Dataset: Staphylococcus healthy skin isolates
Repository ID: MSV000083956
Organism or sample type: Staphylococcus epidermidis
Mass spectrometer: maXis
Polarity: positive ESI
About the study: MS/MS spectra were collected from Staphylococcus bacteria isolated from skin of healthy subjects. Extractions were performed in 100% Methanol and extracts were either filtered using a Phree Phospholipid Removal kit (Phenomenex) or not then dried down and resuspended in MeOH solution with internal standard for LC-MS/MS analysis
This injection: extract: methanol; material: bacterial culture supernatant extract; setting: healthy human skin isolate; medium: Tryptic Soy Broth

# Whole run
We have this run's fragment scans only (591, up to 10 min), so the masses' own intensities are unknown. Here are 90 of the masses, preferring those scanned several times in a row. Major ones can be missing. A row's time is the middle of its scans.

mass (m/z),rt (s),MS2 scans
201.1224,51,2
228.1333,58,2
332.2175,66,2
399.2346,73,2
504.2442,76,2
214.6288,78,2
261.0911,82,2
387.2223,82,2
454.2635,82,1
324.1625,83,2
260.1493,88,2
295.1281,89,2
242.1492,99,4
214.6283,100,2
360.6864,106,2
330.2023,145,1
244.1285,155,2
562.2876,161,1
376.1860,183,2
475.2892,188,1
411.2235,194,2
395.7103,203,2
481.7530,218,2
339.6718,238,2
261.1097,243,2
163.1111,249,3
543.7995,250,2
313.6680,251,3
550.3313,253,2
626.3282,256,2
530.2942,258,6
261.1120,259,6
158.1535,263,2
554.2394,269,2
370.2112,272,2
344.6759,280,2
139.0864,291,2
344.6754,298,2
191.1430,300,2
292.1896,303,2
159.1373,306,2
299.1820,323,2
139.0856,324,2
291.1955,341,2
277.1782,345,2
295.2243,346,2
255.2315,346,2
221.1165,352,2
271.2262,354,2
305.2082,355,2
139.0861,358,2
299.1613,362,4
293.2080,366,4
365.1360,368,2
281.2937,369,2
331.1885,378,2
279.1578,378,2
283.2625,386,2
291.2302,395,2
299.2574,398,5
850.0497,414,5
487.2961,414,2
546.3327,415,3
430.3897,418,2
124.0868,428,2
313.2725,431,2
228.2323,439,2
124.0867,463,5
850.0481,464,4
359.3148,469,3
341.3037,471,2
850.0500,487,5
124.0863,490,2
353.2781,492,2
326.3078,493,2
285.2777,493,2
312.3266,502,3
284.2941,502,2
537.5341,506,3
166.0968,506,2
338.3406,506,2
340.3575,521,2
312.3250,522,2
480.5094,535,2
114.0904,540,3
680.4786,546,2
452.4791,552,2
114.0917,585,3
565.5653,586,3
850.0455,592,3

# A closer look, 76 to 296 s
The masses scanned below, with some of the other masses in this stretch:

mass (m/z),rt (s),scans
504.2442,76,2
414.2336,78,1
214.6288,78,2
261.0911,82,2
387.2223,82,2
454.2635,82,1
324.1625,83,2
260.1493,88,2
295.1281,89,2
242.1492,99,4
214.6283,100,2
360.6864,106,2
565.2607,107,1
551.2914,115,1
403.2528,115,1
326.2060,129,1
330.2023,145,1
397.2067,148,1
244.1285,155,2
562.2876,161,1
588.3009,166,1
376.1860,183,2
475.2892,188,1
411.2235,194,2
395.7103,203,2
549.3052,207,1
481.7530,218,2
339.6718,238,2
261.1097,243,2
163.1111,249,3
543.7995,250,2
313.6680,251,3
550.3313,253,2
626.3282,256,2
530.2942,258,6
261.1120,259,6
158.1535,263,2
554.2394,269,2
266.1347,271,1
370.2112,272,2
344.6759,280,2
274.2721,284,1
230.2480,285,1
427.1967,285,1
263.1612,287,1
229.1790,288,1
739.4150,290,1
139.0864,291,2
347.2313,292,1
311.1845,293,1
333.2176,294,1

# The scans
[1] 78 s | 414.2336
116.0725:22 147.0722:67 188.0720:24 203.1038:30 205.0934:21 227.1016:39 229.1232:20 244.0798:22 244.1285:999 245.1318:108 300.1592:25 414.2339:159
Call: Likely formula C18H31N5O6 ([M+H]+, ion C18H32N5O6+). Likely class: Polypeptides. A better scan would help confirm this.
Chance of each structure for C18H31N5O6 [M+H]+:
- CCC(C)C(NC(=O)CN)C(=O)N1CCCC1C(=O)NC(CCC(N)=O)C(=O)O (in silico) (0.14)
- CC(C)CC(NC(=O)CN)C(=O)N1CCCC1C(=O)NC(CCC(N)=O)C(=O)O (in silico) (0.05)
- something else (0.81)
Annotated peaks:
- 414.2339 C18H32N5O6+ precursor
- 244.1285 C10H18N3O4+

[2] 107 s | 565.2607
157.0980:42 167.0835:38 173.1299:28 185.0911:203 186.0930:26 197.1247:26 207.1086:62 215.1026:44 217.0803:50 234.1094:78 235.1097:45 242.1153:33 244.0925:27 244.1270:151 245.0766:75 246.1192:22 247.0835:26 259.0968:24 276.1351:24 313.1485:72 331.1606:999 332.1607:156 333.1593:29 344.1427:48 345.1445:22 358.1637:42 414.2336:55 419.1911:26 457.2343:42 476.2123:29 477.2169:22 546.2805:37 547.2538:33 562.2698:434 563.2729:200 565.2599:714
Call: Likely formula C25H36N6O9 ([M+H]+, ion C25H37N6O9+). Likely class: Polypeptides.
Annotated peaks:
- 565.2599 C25H37N6O9+ precursor
- 207.1086 C6H15N4O4+
- 185.0911 C8H13N2O3+
- 157.0980 C7H13N2O2+

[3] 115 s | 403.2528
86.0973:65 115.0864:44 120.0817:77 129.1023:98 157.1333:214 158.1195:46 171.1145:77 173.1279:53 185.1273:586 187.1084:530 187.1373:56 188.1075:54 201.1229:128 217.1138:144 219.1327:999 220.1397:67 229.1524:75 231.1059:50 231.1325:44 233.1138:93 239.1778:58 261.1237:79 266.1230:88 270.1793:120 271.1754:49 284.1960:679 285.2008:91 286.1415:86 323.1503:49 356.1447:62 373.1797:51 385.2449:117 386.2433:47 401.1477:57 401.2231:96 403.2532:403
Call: Likely formula C18H34N4O6 ([M+H]+, ion C18H35N4O6+). Likely class: Polypeptides.
Annotated peaks:
- 403.2532 C18H35N4O6+ precursor
- 385.2449 C18H33N4O5+ (H2O lost)
- 284.1960 C14H26N3O3+
- 271.1754 C12H23N4O3+
- 270.1793 C13H24N3O3+
- 239.1778 C13H23N2O2+
- 233.1138 C9H17N2O5+
- 231.1325 C10H19N2O4+
- 231.1059 C8H15N4O4+
- 229.1524 C11H21N2O3+
- 219.1327 C9H19N2O4+
- 201.1229 C9H17N2O3+
- 188.1075 C12H14NO+
- 187.1084 C8H15N2O3+
- 185.1273 C9H17N2O2+
- 173.1279 C8H17N2O2+
- 157.1333 C8H17N2O+
- 129.1023 C6H13N2O+
- 120.0817 C8H10N+
- 115.0864 C5H11N2O+
- 86.0973 C5H12N+

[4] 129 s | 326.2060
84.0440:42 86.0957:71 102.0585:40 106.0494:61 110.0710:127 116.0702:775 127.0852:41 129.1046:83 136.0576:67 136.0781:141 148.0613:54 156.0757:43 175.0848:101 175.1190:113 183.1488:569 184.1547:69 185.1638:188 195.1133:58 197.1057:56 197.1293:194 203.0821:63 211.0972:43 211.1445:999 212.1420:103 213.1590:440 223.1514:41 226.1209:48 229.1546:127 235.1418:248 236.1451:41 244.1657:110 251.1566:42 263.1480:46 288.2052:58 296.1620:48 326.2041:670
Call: Likely formula C16H27N3O4 ([M+H]+, ion C16H28N3O4+).
Chance of each structure for C16H27N3O4 [M+H]+:
- Pro-Ile-Pro, CCC(C)C(NC(=O)C1CCCN1)C(=O)N1CCCC1C(=O)O (0.21)
- Pro-Leu-Pro, CC(C)CC(NC(=O)C1CCCN1)C(=O)N1CCCC1C(=O)O (0.11)
- Ile-Pro-Pro, CCC(C)C(N)C(=O)N1CCCC1C(=O)N1CCCC1C(=O)O (0.07)
- something else (0.61)
Annotated peaks:
- 326.2041 C16H28N3O4+ precursor
- 296.1620 C14H22N3O4+ (C2H6 lost)
- 244.1657 C11H22N3O3+ (C5H6O lost)
- 235.1418 C13H19N2O2+ (C3H9NO2 lost)
- 229.1546 C11H21N2O3+ (C5H7NO lost)
- 213.1590 C11H21N2O2+
- 212.1420 C15H18N+
- 211.1445 C11H19N2O2+
- 211.0972 C11H15O4+
- 197.1293 C10H17N2O2+
- 197.1057 C13H13N2+
- 195.1133 C10H15N2O2+
- 185.1638 C10H21N2O+
- 183.1488 C10H19N2O+
- 175.0848 C10H11N2O+
- 156.0757 C6H10N3O2+
- 148.0613 C5H10NO4+
- 127.0852 C6H11N2O+
- 116.0702 C5H10NO2+
- 110.0710 C5H8N3+
- 106.0494 C3H8NO3+
- 86.0957 C5H12N+
- 84.0440 C4H6NO+

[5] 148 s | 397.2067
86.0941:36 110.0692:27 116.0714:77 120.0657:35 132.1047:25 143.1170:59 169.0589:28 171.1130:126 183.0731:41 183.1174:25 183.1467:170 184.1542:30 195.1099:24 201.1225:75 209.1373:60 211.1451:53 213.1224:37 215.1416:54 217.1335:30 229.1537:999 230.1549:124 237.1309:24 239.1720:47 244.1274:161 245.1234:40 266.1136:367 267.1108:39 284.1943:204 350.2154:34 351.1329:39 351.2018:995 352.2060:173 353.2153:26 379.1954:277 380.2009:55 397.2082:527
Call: Likely formula C18H28N4O6 ([M+H]+, ion C18H29N4O6+). Likely class: Polypeptides.
Chance of each structure for C18H28N4O6 [M+H]+:
- CCC(C)C(NC(=O)C1CCCN1C(=O)CNC(=O)C1CCC(=O)N1)C(=O)O (in silico) (0.18)
- CC(C)CC(NC(=O)C1CCCN1C(=O)CNC(=O)C1CCC(=O)N1)C(=O)O (in silico) (0.05)
- something else (0.77)
Annotated peaks:
- 397.2082 C18H29N4O6+ precursor
- 379.1954 C18H27N4O5+ (H2O lost)
- 351.2018 C17H27N4O4+ (CH2O2 lost)
- 284.1943 C14H26N3O3+
- 266.1136 C12H16N3O4+
- 245.1234 C9H17N4O4+
- 244.1274 C10H18N3O4+
- 239.1720 C8H23N4O4+
- 229.1537 C11H21N2O3+
- 215.1416 C15H19O+
- 211.1451 C11H19N2O2+
- 201.1225 C9H17N2O3+
- 171.1130 C8H15N2O2+
- 143.1170 C7H15N2O+
- 116.0714 C5H10NO2+

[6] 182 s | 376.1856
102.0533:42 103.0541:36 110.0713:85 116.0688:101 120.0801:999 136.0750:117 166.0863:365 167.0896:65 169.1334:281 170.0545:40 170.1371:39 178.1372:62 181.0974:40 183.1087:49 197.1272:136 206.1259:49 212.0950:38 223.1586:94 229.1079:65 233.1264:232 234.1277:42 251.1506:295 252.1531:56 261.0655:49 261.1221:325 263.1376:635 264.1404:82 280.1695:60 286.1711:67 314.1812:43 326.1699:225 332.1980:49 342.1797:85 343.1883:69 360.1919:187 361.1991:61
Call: Likely formula C19H25N3O5 ([M+H]+, ion C19H26N3O5+).
Annotated peaks:
- 332.1980 C18H26N3O3+ (CO2 lost)
- 326.1699 C15H24N3O5+ (C4H2 lost)
- 263.1376 C14H19N2O3+
- 261.1221 C14H17N2O3+
- 233.1264 C13H17N2O2+
- 229.1079 C11H17O5+
- 197.1272 C10H17N2O2+
- 170.0545 C6H8N3O3+
- 169.1334 C9H17N2O+
- 166.0863 C9H12NO2+
- 136.0750 C8H10NO+
- 120.0801 C8H10N+
- 116.0688 C5H10NO2+
- 110.0713 C5H8N3+
- 102.0533 C4H8NO2+

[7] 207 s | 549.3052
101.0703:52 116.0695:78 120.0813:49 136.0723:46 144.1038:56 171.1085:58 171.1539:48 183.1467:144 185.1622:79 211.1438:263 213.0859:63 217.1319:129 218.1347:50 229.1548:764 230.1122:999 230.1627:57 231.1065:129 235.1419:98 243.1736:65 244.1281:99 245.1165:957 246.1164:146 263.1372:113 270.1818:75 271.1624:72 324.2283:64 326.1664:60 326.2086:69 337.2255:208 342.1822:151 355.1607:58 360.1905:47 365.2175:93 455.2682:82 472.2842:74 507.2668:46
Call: Fragments with one fitting formula: 116.0695 C5H10NO2+, 101.0703 C4H9N2O+.

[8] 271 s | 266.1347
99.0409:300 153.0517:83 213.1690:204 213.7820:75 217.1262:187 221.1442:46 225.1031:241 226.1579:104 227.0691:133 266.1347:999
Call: Tentative composition C12H21NNaO4+. This ion alone may not settle the call.

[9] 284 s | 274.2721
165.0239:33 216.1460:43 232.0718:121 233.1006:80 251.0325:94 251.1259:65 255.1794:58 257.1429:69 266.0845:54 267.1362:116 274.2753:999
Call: Tentative composition C16H36NO2+. A better scan would help confirm this.

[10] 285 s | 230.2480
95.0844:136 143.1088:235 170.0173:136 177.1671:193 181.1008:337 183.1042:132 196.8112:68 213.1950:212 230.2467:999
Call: Tentative composition C14H32NO+. A better scan would help confirm this.

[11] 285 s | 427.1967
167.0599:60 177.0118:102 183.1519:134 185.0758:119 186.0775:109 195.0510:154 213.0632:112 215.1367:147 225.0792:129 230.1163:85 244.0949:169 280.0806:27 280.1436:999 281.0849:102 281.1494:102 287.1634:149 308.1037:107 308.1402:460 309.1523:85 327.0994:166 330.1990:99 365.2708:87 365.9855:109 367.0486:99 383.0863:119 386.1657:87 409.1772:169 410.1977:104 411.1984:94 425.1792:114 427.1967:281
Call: Tentative composition C22H27N4O5+.
Chance of each structure for C22H26N4O5 [M+H]+:
- CCC(C)C(NC(=O)c1cc2c(cn1)[nH]c1ccccc12)C(=O)NC(C(=O)O)C(C)O (0.06)
- CC(C)CC(NC(=O)c1cc2c(cn1)[nH]c1ccccc12)C(=O)NC(C(=O)O)C(C)O (0.05)
- something else (0.89)
Annotated peaks:
- 427.1967 C22H27N4O5+ precursor
- 327.0994 C17H15N2O5+
- 309.1523 C14H21N4O4+
- 308.1402 C18H18N3O2+
- 308.1037 C17H14N3O3+
- 287.1634 C18H23O3+
- 281.0849 C11H13N4O5+
- 280.1436 C17H18N3O+
- 230.1163 C14H16NO2+
- 225.0792 C12H9N4O+
- 215.1367 C10H19N2O3+
- 195.0510 C7H7N4O3+
- 186.0775 C8H12NO4+
- 167.0599 C11H7N2+

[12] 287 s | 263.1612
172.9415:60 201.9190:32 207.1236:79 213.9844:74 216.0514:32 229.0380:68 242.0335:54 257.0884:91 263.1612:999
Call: Tentative composition C14H24NaO3+. This ion alone may not settle the call.

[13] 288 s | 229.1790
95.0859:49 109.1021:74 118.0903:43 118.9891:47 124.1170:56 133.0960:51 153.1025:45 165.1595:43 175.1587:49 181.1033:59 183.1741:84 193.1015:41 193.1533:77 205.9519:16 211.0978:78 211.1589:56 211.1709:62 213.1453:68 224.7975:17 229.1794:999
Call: Tentative composition C13H25O3+.

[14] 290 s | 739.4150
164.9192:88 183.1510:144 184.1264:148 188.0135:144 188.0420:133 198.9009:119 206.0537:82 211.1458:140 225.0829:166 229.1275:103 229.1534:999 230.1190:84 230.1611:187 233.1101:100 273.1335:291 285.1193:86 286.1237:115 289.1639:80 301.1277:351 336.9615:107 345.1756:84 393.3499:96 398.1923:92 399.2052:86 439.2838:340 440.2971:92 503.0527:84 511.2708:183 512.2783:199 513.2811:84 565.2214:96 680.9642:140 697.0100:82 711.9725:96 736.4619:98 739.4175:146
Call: Likely formula C37H54N8O8 ([M+H]+, ion C37H55N8O8+). A better scan would help confirm this.
Annotated peaks:
- 739.4175 C37H55N8O8+ precursor
- 230.1611 C9H20N5O2+
- 183.1510 C10H19N2O+

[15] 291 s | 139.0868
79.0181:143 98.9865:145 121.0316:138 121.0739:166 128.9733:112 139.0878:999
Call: Tentative composition C7H11N2O+. A better scan would help confirm this.

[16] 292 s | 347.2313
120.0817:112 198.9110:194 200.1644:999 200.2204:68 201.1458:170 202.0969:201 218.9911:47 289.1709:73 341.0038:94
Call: Candidate ion formulas, none certain: C20H31N2O3+ 0.13.

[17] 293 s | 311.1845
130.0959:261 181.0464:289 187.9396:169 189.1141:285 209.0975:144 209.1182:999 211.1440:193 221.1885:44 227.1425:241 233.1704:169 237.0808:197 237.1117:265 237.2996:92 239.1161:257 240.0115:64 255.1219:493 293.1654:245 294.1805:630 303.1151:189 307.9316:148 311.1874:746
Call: Likely formula C17H26O5 ([M+H]+, ion C17H27O5+). A better scan would help confirm this.
Annotated peaks:
- 311.1874 C17H27O5+ precursor
- 255.1219 C13H19O5+ (C4H8 lost)
- 237.1117 C13H17O4+ (C4H10O lost)
- 227.1425 C16H19O+
- 221.1885 C15H25O+ (C2H2O4 lost)
- 209.1182 C12H17O3+
- 209.0975 C15H13O+
- 189.1141 C9H17O4+

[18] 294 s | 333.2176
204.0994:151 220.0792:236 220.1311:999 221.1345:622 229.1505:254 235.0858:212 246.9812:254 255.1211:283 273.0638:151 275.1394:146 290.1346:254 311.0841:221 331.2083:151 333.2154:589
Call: Composition C19H29N2O3+; not identified further. A better scan would help confirm this.

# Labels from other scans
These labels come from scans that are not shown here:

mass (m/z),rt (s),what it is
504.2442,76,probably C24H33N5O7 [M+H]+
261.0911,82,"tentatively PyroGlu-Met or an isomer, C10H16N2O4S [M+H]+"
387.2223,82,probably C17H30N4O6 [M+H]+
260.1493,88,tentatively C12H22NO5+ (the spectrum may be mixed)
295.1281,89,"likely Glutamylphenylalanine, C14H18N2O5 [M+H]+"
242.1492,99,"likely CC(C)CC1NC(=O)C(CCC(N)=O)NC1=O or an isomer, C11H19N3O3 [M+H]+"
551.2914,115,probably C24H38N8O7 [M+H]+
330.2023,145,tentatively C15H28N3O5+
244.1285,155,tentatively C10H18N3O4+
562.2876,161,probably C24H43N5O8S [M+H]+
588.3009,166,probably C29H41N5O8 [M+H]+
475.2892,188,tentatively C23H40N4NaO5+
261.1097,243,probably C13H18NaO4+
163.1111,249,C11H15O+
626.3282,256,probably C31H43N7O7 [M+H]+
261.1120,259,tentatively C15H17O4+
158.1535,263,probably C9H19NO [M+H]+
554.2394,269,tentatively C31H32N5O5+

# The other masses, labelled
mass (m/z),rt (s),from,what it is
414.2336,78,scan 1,probably C18H31N5O6 [M+H]+
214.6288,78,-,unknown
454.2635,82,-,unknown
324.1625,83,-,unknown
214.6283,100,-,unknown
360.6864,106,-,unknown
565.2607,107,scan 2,probably C25H36N6O9 [M+H]+
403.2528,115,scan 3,probably C18H34N4O6 [M+H]+
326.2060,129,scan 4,probably C16H27N3O4 [M+H]+
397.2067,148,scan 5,probably C18H28N4O6 [M+H]+
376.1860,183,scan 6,probably C19H25N3O5 [M+H]+
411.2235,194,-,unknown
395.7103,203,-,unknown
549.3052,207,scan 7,unknown
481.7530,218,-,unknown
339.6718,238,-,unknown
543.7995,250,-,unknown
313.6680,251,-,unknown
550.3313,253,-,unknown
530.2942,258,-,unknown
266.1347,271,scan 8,tentatively C12H21NNaO4+
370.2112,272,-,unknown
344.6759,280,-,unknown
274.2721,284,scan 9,tentatively C16H36NO2+
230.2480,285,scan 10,tentatively C14H32NO+
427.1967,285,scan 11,tentatively C22H27N4O5+
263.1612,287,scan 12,tentatively C14H24NaO3+
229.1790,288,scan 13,tentatively C13H25O3+
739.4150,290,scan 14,probably C37H54N8O8 [M+H]+
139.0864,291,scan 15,tentatively C7H11N2O+
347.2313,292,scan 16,unknown
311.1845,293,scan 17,probably C17H26O5 [M+H]+
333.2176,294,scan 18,probably C19H29N2O3+